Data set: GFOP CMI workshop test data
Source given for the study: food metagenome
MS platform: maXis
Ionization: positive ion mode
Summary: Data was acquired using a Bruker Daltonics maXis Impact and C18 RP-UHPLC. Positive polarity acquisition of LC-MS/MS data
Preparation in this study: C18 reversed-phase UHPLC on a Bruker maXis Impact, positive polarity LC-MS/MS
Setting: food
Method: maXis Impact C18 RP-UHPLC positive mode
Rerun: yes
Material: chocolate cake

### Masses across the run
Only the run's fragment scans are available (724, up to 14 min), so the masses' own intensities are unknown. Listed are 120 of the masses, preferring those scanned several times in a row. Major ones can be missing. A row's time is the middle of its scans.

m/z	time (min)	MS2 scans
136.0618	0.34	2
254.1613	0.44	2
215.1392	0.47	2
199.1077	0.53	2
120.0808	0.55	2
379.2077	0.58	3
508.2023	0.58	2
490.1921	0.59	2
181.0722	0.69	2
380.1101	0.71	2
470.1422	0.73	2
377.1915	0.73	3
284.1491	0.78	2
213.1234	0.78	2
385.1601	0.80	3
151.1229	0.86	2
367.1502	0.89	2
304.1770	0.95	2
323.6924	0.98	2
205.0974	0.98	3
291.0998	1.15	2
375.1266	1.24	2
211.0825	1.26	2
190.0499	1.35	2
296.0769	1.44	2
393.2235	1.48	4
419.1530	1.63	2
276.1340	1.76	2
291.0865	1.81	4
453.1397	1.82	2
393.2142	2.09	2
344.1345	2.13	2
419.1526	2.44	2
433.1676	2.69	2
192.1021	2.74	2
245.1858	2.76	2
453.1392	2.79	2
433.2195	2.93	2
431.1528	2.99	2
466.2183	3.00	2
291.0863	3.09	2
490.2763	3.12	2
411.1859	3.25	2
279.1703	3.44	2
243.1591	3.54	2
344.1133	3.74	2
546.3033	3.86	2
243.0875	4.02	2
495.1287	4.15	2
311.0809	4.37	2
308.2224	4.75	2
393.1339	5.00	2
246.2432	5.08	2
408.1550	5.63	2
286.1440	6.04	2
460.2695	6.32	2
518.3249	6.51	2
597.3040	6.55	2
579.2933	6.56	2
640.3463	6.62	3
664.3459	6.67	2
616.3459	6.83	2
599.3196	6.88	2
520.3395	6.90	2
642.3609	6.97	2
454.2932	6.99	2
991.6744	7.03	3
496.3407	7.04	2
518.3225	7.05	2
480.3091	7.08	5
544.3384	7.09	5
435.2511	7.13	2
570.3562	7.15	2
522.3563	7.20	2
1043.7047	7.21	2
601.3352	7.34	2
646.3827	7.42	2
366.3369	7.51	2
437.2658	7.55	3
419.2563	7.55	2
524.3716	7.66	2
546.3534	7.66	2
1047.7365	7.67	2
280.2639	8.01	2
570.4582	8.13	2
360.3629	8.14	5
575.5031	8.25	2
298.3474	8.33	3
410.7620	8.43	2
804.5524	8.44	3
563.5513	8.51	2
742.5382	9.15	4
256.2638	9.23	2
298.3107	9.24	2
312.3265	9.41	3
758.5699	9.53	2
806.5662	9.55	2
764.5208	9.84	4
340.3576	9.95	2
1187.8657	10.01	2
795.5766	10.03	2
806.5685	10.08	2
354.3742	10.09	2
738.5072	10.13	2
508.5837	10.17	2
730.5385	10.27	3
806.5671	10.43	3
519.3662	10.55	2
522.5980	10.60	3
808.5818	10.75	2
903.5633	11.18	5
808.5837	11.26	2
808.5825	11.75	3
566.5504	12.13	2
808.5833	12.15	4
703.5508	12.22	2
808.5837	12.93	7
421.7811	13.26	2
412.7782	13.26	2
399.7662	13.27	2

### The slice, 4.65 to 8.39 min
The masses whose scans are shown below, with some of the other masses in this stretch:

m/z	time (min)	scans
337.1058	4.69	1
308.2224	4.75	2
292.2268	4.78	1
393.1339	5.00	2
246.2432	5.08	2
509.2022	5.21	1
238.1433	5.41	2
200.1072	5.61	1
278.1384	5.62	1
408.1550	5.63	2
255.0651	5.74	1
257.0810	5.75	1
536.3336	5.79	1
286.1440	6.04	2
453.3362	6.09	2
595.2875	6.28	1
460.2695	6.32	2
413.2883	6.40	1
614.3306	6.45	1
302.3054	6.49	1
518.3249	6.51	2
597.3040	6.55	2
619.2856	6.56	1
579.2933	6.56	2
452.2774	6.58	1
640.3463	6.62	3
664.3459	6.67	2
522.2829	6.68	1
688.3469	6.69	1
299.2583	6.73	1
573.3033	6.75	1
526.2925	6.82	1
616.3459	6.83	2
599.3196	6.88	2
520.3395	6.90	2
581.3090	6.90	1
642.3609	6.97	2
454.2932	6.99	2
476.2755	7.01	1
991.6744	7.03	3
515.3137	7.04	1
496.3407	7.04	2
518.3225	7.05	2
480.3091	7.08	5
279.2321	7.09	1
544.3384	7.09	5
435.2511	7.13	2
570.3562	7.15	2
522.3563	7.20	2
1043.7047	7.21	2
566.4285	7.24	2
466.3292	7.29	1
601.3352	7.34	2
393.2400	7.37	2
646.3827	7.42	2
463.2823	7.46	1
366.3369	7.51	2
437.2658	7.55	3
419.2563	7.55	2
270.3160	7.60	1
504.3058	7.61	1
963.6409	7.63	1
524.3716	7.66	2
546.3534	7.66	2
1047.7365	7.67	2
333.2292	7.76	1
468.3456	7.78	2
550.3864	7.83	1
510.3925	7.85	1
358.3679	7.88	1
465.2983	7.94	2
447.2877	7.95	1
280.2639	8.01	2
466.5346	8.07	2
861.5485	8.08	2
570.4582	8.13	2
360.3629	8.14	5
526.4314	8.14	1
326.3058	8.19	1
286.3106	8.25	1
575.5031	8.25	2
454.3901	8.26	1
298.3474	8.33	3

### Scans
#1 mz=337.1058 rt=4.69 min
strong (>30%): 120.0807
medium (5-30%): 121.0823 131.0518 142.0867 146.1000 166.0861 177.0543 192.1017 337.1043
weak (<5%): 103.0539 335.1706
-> Low-mass fragments fit 142.0867 C7H12NO2+, 120.0807 C8H10N+. Formula candidates: C12H21N2O7S+ 0.20. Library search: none.

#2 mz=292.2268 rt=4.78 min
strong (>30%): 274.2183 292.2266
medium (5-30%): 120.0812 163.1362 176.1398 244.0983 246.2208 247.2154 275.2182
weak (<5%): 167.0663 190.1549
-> Mass differences fit CH2O2 to 246.2208. Low-mass fragments fit 120.0812 C8H10N+. Formula: undetermined. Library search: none.

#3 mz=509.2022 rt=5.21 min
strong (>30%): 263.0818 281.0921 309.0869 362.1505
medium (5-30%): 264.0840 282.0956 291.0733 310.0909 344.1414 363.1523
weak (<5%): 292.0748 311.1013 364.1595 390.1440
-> Likely formula C26H28N4O7 ([M+H]+, ion C26H29N4O7+). Confidence 0.82.
Chance of each structure for C26H28N4O7 [M+H]+:
- CC(C)C(NC(=O)CN1C(=O)c2ccccc2N2C(=O)c3ccccc3C12)C(=O)NC(C(=O)O)C(C)O (in silico) (0.11)
- CC(C)C(NC(=O)c1cc2c([nH]c3ccccc32)c(-c2ccc(CO)o2)n1)C(=O)NC(C(=O)O)C(C)O (in silico) (0.03)
- other (0.86)
Assigned peaks:
- m/z 263.0818 C16H11N2O2+
- m/z 281.0921 C16H13N2O3+
- m/z 291.0733 C12H11N4O5+
- m/z 309.0869 C17H13N2O4+
- m/z 362.1505 C21H20N3O3+

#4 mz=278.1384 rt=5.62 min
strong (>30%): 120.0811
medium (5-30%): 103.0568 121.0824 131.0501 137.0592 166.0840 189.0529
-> Low-mass fragments fit 120.0811 C8H10N+. Formula candidates: C15H20NO4+ 0.47. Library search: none.

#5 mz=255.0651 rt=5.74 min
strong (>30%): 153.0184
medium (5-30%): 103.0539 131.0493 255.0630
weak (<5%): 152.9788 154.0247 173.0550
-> [M+H]+ of C15H10O4; best candidate, uncertain: Chrysin, O=c1cc(-c2ccccc2)oc2cc(O)cc(O)c12. Confidence 0.53. Class: Flavonoids.
Chance of each structure for C15H10O4 [M+H]+:
- Chrysin, O=c1cc(-c2ccccc2)oc2cc(O)cc(O)c12 (0.53)
- 2-benzylidene-6-methylfuro[3,2-c]pyran-3,4-dione, Cc1cc2c(c(=O)o1)C(=O)C(=Cc1ccccc1)O2 (0.04)
- other (0.43)
Assigned peaks:
- m/z 103.0539 C8H7+
- m/z 131.0493 C9H7O+
- m/z 153.0184 C7H5O4+
- m/z 255.0630 C15H11O4+ precursor

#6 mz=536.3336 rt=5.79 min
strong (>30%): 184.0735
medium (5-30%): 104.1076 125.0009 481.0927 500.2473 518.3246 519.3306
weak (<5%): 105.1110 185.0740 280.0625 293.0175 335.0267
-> Likely the lipid PC 18:1 (C26H50NO8P, [M+H]+). Confidence 0.80.
Assigned peaks:
- m/z 104.1076 C5H14NO+
- m/z 125.0009 C2H6O4P+
- m/z 184.0735 C5H15NO4P+
- m/z 518.3246 C26H49NO7P+ loss of H2O

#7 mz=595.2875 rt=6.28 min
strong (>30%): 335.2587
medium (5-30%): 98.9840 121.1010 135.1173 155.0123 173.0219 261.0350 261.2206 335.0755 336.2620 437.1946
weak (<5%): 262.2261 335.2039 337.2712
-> Likely the lipid LPI 18:3 (C27H47O12P, [M+H]+). Confidence 0.77.
Assigned peaks:
- m/z 98.9840 H4O4P+
- m/z 121.1010 C9H13+
- m/z 135.1173 C10H15+
- m/z 173.0219 C3H10O6P+
- m/z 261.2206 C18H29O+
- m/z 335.0755 C9H20O11P+
- m/z 335.2587 C21H35O3+
- m/z 437.1946 C19H34O9P+

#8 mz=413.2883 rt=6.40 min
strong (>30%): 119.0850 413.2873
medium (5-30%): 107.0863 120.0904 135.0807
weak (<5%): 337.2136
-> Low-mass fragments fit 135.0807 C9H11O+, 119.0850 C9H11+. Formula: undetermined. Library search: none.

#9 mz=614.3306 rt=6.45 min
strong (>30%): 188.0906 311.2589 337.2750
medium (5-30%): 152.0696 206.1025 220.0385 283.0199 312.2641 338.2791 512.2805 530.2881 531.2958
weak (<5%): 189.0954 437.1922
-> A weak lead: LPI 18:2, C27H49O12P, [M+NH4]+. Confidence 0.61.
Assigned peaks:
- m/z 206.1025 C8H16NO5+
- m/z 311.2589 C19H35O3+
- m/z 337.2750 C21H37O3+
- m/z 437.1922 C19H34O9P+
- m/z 530.2881 C26H45NO8P+

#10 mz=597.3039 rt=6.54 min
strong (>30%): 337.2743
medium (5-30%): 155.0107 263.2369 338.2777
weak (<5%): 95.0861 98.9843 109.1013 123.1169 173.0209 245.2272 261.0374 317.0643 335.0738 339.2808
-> A weak lead: LPI 18:2, C27H49O12P, [M+H]+. Confidence 0.67.
Assigned peaks:
- m/z 98.9843 H4O4P+
- m/z 155.0107 C3H8O5P+
- m/z 173.0209 C3H10O6P+
- m/z 261.0374 C6H14O9P+
- m/z 263.2369 C18H31O+
- m/z 337.2743 C21H37O3+

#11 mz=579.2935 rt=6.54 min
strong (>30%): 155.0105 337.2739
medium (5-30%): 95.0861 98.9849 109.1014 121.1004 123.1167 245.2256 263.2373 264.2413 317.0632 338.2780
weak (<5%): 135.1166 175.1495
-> Elutes with scan 10, and the two masses fit one molecule, C27H49O12P, as [M+H]+ there and [M+H-H2O]+ here. The ion is then C27H48O11P+.
Assigned peaks:
- m/z 95.0861 C7H11+
- m/z 98.9849 H4O4P+
- m/z 109.1014 C8H13+
- m/z 121.1004 C9H13+
- m/z 123.1167 C9H15+
- m/z 135.1166 C10H15+
- m/z 155.0105 C3H8O5P+
- m/z 245.2256 C18H29+
- m/z 263.2373 C18H31O+
- m/z 317.0632 C9H18O10P+
- m/z 337.2739 C21H37O3+

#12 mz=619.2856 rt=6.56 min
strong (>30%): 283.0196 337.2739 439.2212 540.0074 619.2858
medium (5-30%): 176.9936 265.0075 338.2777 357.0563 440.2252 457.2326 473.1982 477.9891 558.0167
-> Appears at about the same time as scan 10, and the two masses fit one molecule, C27H49O12P, as [M+H]+ there and [M+Na]+ here. Likely the lipid LPI 18:2 (C27H49O12P, [M+Na]+). Confidence 0.71.
Assigned peaks:
- m/z 283.0196 C6H13NaO9P+
- m/z 337.2739 C21H37O3+
- m/z 357.0563 C9H19NaO11P+
- m/z 439.2212 C21H37NaO6P+
- m/z 457.2326 C21H39NaO7P+
- m/z 619.2858 C27H49NaO12P+ precursor

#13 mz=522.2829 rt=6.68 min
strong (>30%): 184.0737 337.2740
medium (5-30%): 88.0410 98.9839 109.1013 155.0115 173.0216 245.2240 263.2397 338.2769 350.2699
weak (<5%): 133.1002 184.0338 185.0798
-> A weak lead: LPS 18:2, C24H44NO9P, [M+H]+. Confidence 0.66.
Assigned peaks:
- m/z 98.9839 H4O4P+
- m/z 109.1013 C8H13+
- m/z 155.0115 C3H8O5P+
- m/z 173.0216 C3H10O6P+
- m/z 184.0737 C5H15NO4P+
- m/z 337.2740 C21H37O3+
- m/z 350.2699 C21H36NO3+

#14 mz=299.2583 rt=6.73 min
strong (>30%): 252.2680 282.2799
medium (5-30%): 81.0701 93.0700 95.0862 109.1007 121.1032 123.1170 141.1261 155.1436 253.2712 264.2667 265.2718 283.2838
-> Tentative composition C18H35O3+. Another ion of the same compound would help confirm this. Some main peaks are unassigned, so the spectrum may be mixed.

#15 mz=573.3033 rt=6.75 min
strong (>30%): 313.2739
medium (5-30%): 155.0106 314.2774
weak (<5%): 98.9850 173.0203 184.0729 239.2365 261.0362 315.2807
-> Likely the lipid LPI 16:0 (C25H49O12P, [M+H]+). Confidence 0.90.
Assigned peaks:
- m/z 155.0106 C3H8O5P+
- m/z 239.2365 C16H31O+
- m/z 313.2739 C19H37O3+

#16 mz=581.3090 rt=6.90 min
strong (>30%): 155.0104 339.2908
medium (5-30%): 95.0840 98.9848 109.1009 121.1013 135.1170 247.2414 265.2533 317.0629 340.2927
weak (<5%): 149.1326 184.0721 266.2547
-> A weak lead: LPI 18:1, C27H51O12P, [M+H-H2O]+. Confidence 0.53.
Assigned peaks:
- m/z 98.9848 H4O4P+
- m/z 109.1009 C8H13+
- m/z 121.1013 C9H13+
- m/z 135.1170 C10H15+
- m/z 149.1326 C11H17+
- m/z 155.0104 C3H8O5P+
- m/z 247.2414 C18H31+
- m/z 265.2533 C18H33O+
- m/z 317.0629 C9H18O10P+
- m/z 339.2908 C21H39O3+

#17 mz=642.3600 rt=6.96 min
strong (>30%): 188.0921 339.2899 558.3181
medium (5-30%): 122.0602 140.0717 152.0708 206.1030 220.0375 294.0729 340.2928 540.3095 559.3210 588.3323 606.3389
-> Mass differences fit 2 H2O to 606.3389. Low-mass fragments fit 152.0708 C8H10NO2+, 122.0602 C7H8NO+. Formula: undetermined. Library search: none.

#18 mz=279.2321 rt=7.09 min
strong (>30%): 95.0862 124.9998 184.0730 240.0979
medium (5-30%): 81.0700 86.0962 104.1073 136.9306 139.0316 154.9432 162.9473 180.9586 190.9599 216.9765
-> Low-mass fragments fit 95.0862 C7H11+, 86.0962 C5H12N+, 81.0700 C6H9+. Formula: undetermined. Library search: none.

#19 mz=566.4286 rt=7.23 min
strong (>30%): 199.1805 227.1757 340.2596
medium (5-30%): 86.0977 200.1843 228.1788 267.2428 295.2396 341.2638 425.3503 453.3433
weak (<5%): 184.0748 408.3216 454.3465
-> Likely formula C30H55N5O5 ([M+H]+, ion C30H56N5O5+). Confidence 0.99. Class: Carboxylic acids and derivatives.
Chance of each structure for C30H55N5O5 [M+H]+:
- CC(C)CC1NC(=O)C(CC(C)C)NC(=O)C(CC(C)C)NC(=O)C(CC(C)C)NC(=O)C(CC(C)C)NC1=O (0.19)
- Viscumamide, CCC(C)C1NC(=O)C(CC(C)C)NC(=O)C(C(C)CC)NC(=O)C(CC(C)C)NC(=O)C(CC(C)C)NC1=O (0.13)
- Clavatustide C, CCC(C)C1NC(=O)C(CC(C)C)NC(=O)C(CC(C)C)NC(=O)C(CC(C)C)NC(=O)C(C(C)CC)NC1=O (0.07)
- Cyclo-(L-Ile-Leu-Leu-Leu-Leu), CCC(C)C1NC(=O)C(CC(C)C)NC(=O)C(CC(C)C)NC(=O)C(CC(C)C)NC(=O)C(CC(C)C)NC1=O (0.07)
- other (0.54)
Assigned peaks:
- m/z 199.1805 C11H23N2O+
- m/z 227.1757 C12H23N2O2+
- m/z 267.2428 C16H31N2O+
- m/z 295.2396 C17H31N2O2+
- m/z 340.2596 C18H34N3O3+
- m/z 408.3216 C23H42N3O3+
- m/z 453.3433 C24H45N4O4+

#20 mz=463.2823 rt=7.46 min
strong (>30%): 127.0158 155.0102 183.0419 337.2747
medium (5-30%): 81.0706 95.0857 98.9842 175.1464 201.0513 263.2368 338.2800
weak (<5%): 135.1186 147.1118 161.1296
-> [M+H]+ of C23H43O7P; a weak lead is CCCCCC=CCC=CCCCCCCCC(=O)OCC(O)COP(=O)(O)OCC or something close to it. Confidence 0.52.
Chance of each structure for C23H43O7P [M+H]+:
- CCCCCC=CCC=CCCCCCCCC(=O)OCC(O)COP(=O)(O)OCC (0.41)
- CCCCCC=CCC=CCCCCCCCC(=O)OC(CO)COP(=O)(O)OCC (in silico) (0.05)
- other (0.54)
Assigned peaks:
- m/z 81.0706 C6H9+
- m/z 95.0857 C7H11+
- m/z 98.9842 H4O4P+
- m/z 127.0158 C2H8O4P+
- m/z 155.0102 C3H8O5P+
- m/z 183.0419 C5H12O5P+
- m/z 263.2368 C18H31O+
- m/z 337.2747 C21H37O3+

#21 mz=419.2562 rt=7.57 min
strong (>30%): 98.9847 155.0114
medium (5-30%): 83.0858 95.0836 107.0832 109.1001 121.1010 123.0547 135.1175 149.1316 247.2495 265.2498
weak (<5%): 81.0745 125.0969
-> Tentative composition C21H40O6P+. Confidence 0.74. Class: Glycerophospholipids. A better scan would help confirm this.
Assigned peaks:
- m/z 83.0858 C6H11+
- m/z 98.9847 H4O4P+
- m/z 121.1010 C9H13+
- m/z 125.0969 C8H13O+
- m/z 135.1175 C10H15+
- m/z 155.0114 C3H8O5P+

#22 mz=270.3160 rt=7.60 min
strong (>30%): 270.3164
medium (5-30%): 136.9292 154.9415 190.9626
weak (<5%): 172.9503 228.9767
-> Tentative composition C18H40N+.

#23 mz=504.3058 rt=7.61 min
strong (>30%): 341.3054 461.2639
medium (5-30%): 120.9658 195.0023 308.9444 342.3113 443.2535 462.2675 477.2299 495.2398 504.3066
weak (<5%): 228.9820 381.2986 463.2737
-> A weak lead: LPE 18:0, C23H48NO7P, [M+Na]+. A better scan would help confirm this. Confidence 0.57.
Assigned peaks:
- m/z 195.0023 C3H9NaO6P+
- m/z 341.3054 C21H41O3+
- m/z 381.2986 C21H42NaO4+
- m/z 443.2535 C21H41NaO6P+ loss of C2H7NO
- m/z 461.2639 C21H43NaO7P+ loss of C2H5N
- m/z 504.3066 C23H48NNaO7P+ precursor

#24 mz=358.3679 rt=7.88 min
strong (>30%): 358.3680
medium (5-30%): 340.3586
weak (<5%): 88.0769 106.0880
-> The ion is C22H48NO2+. A better scan would help confirm this. Confidence 0.98.
Assigned peaks:
- m/z 340.3586 C22H46NO+ loss of H2O
- m/z 358.3680 C22H48NO2+ precursor

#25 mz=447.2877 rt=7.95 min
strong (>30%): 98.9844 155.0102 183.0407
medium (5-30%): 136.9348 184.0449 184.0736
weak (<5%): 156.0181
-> A weak lead: LPA 20:1, C23H45O7P, [M+H-H2O]+. Another ion of the same compound would help confirm this. Confidence 0.54.
Assigned peaks:
- m/z 98.9844 H4O4P+
- m/z 155.0102 C3H8O5P+

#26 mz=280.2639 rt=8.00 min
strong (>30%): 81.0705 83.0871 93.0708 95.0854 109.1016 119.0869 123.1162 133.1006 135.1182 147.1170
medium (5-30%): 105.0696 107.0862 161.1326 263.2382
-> A weak lead: FA 18:2 amide, C18H33NO, [M+H]+. Confidence 0.65.
Assigned peaks:
- m/z 81.0705 C6H9+
- m/z 93.0708 C7H9+
- m/z 95.0854 C7H11+
- m/z 105.0696 C8H9+
- m/z 107.0862 C8H11+
- m/z 109.1016 C8H13+
- m/z 123.1162 C9H15+
- m/z 133.1006 C10H13+
- m/z 147.1170 C11H15+
- m/z 263.2382 C18H31O+ loss of NH3

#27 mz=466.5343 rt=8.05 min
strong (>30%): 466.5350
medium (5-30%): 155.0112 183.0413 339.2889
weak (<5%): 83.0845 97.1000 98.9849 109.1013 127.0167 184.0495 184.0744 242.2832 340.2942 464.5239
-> Low-mass fragments fit 109.1013 C8H13+. Formula: undetermined. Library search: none.

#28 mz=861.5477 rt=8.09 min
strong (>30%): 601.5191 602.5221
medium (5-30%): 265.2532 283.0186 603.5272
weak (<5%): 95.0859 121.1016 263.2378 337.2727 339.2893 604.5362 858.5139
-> Likely formula C45H81O13P ([M+H]+, ion C45H82O13P+). Confidence 0.84.
Assigned peaks:
- m/z 263.2378 C18H31O+
- m/z 265.2532 C18H33O+
- m/z 601.5191 C39H69O4+

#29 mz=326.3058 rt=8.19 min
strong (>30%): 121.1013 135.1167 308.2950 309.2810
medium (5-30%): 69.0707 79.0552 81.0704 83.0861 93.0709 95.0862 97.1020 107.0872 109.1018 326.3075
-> A weak lead: NAE 18:1, C20H39NO2, [M+H]+. Confidence 0.52.
Assigned peaks:
- m/z 69.0707 C5H9+
- m/z 79.0552 C6H7+
- m/z 81.0704 C6H9+
- m/z 83.0861 C6H11+
- m/z 93.0709 C7H9+
- m/z 95.0862 C7H11+
- m/z 97.1020 C7H13+
- m/z 109.1018 C8H13+
- m/z 121.1013 C9H13+
- m/z 135.1167 C10H15+
- m/z 308.2950 C20H38NO+ loss of H2O
- m/z 326.3075 C20H40NO2+ precursor

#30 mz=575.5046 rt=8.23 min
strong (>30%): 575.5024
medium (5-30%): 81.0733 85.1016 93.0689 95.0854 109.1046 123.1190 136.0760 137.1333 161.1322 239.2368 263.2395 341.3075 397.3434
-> Tentative composition C37H67O4+.

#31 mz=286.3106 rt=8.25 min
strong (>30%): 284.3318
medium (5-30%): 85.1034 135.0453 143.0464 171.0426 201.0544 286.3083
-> Tentative composition C18H40NO+. The call may need more than this one scan. Some main peaks are unassigned, so the spectrum may be mixed.

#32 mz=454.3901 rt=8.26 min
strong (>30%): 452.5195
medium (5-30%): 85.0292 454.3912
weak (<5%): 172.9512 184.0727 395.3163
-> The ion is C27H52NO4+. A better scan would help confirm this. Some main peaks are unassigned, so the spectrum may be mixed.

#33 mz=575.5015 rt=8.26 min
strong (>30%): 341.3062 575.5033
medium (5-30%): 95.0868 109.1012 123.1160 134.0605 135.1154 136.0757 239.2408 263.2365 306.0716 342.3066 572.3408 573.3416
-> Tentative composition C37H67O4+. A better scan would help confirm this.

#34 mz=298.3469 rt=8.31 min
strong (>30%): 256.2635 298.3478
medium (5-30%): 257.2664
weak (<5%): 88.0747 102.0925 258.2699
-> Tentative composition C20H44N+. Some main peaks are unassigned, so the spectrum may be mixed.

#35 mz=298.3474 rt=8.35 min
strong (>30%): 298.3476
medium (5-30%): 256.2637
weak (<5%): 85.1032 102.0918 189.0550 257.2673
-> Tentative composition C20H44N+. A better scan would help confirm this.

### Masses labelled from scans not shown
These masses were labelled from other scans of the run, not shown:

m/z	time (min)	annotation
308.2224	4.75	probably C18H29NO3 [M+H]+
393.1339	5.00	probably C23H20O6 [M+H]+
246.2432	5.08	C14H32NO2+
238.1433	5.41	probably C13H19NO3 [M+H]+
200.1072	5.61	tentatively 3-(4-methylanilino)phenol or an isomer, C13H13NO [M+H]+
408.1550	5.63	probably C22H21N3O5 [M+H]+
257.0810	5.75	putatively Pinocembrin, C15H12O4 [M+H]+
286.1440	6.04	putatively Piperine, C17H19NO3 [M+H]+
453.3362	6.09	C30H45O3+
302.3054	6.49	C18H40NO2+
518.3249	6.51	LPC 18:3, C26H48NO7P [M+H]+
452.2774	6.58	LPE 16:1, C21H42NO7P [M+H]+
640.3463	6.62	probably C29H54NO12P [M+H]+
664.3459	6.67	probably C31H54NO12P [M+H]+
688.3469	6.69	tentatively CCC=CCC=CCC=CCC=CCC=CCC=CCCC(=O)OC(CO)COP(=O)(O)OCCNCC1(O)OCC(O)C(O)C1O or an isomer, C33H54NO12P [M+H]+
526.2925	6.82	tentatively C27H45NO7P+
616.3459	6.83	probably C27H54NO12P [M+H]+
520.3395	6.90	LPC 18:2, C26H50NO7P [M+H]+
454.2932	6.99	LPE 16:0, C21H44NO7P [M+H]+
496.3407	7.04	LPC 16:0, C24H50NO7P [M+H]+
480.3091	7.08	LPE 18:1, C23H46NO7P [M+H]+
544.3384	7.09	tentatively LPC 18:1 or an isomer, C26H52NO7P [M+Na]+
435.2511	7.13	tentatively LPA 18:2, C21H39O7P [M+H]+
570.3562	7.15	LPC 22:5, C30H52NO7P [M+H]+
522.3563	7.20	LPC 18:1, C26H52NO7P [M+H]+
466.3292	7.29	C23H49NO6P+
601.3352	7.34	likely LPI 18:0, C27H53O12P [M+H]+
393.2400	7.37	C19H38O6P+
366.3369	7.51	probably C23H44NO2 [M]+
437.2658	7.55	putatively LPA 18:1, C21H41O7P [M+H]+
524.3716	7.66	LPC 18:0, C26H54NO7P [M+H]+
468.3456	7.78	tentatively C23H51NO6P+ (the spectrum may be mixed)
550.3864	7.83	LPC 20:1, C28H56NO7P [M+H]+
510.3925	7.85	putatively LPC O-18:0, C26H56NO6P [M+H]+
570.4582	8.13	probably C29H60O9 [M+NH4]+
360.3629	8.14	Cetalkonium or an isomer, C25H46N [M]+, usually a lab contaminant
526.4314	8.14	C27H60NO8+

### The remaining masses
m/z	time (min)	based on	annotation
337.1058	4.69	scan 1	not assigned
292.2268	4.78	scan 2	not assigned
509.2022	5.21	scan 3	probably C26H28N4O7 [M+H]+
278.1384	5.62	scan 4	not assigned
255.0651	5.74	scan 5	tentatively Chrysin, C15H10O4 [M+H]+
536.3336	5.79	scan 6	likely PC 18:1, C26H50NO8P [M+H]+
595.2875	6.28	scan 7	likely LPI 18:3, C27H47O12P [M+H]+
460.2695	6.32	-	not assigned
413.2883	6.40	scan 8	not assigned
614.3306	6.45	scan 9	tentatively LPI 18:2, C27H49O12P [M+NH4]+
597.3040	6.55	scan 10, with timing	probably [M+H]+ of the molecule that gives 619.2856 (likely LPI 18:2)
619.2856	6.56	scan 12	likely LPI 18:2, C27H49O12P [M+Na]+
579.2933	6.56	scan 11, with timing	probably [M+H-H2O]+ of the molecule that gives 619.2856 (likely LPI 18:2)
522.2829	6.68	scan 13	tentatively LPS 18:2, C24H44NO9P [M+H]+
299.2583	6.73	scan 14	tentatively C18H35O3+ (the spectrum may be mixed)
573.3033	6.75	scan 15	likely LPI 16:0, C25H49O12P [M+H]+
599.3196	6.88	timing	probably [M+H]+ of the molecule that gives 581.3090 (tentatively LPI 18:1)
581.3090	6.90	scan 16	tentatively LPI 18:1, C27H51O12P [M+H-H2O]+
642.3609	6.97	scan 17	not assigned
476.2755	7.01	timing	probably [M+Na]+ of the molecule that gives 454.2932 (LPE 16:0)
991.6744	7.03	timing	probably [2M+H]+ of the molecule that gives 496.3407 (LPC 16:0)
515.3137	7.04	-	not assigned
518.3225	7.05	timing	probably [M+Na]+ of the molecule that gives 496.3407 (LPC 16:0)
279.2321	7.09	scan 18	not assigned
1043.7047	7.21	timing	probably [2M+H]+ of the molecule that gives 522.3563 (LPC 18:1)
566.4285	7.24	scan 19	probably C30H55N5O5 [M+H]+
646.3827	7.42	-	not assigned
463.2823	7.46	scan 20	tentatively CCCCCC=CCC=CCCCCCCCC(=O)OCC(O)COP(=O)(O)OCC or an isomer, C23H43O7P [M+H]+
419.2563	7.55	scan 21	tentatively C21H40O6P+
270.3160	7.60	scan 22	tentatively C18H40N+
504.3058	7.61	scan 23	tentatively LPE 18:0, C23H48NO7P [M+Na]+
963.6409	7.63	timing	probably [2M+H]+ of the molecule that gives 504.3058 (tentatively LPE 18:0)
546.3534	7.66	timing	probably [M+Na]+ of the molecule that gives 524.3716 (LPC 18:0)
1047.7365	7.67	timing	probably [2M+H]+ of the molecule that gives 524.3716 (LPC 18:0)
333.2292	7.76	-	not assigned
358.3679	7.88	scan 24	probably C22H48NO2+
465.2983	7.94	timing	probably [M+H]+ of the molecule that gives 447.2877 (tentatively LPA 20:1)
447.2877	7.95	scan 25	tentatively LPA 20:1, C23H45O7P [M+H-H2O]+
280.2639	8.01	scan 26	tentatively FA 18:2 amide, C18H33NO [M+H]+
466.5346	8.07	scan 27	not assigned
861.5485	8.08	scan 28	probably C45H81O13P [M+H]+
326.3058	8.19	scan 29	tentatively NAE 18:1, C20H39NO2 [M+H]+
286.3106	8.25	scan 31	tentatively C18H40NO+ (the spectrum may be mixed)
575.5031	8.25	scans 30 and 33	tentatively C37H67O4+
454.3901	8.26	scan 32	probably C27H52NO4+ (the spectrum may be mixed)
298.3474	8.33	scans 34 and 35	tentatively C20H44N+ (the spectrum may be mixed)

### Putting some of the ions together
- At 6.56 min, 3 masses probably come from one molecule, likely LPI 18:2 (C27H49O12P): 619.2856 [M+Na]+, 597.3040 [M+H]+ and 579.2933 [M+H-H2O]+.
- At 6.90 min, 2 masses probably come from one molecule, tentatively LPI 18:1 (C27H51O12P): 581.3090 [M+H-H2O]+ and 599.3196 [M+H]+.
- At 6.99 min, 2 masses probably come from one molecule, LPE 16:0 (C21H44NO7P): 454.2932 [M+H]+ and 476.2755 [M+Na]+.
- At 7.04 min, 3 masses probably come from one molecule, LPC 16:0 (C24H50NO7P): 496.3407 [M+H]+, 518.3225 [M+Na]+ and 991.6744 [2M+H]+.
- At 7.20 min, 2 masses probably come from one molecule, LPC 18:1 (C26H52NO7P): 522.3563 [M+H]+ and 1043.7047 [2M+H]+.
- At 7.61 min, 2 masses probably come from one molecule, tentatively LPE 18:0 (C23H48NO7P): 504.3058 [M+Na]+ and 963.6409 [2M+H]+.
- At 7.66 min, 3 masses probably come from one molecule, LPC 18:0 (C26H54NO7P): 524.3716 [M+H]+, 546.3534 [M+Na]+ and 1047.7365 [2M+H]+.
- At 7.95 min, 2 masses probably come from one molecule, tentatively LPA 20:1 (C23H45O7P): 447.2877 [M+H-H2O]+ and 465.2983 [M+H]+.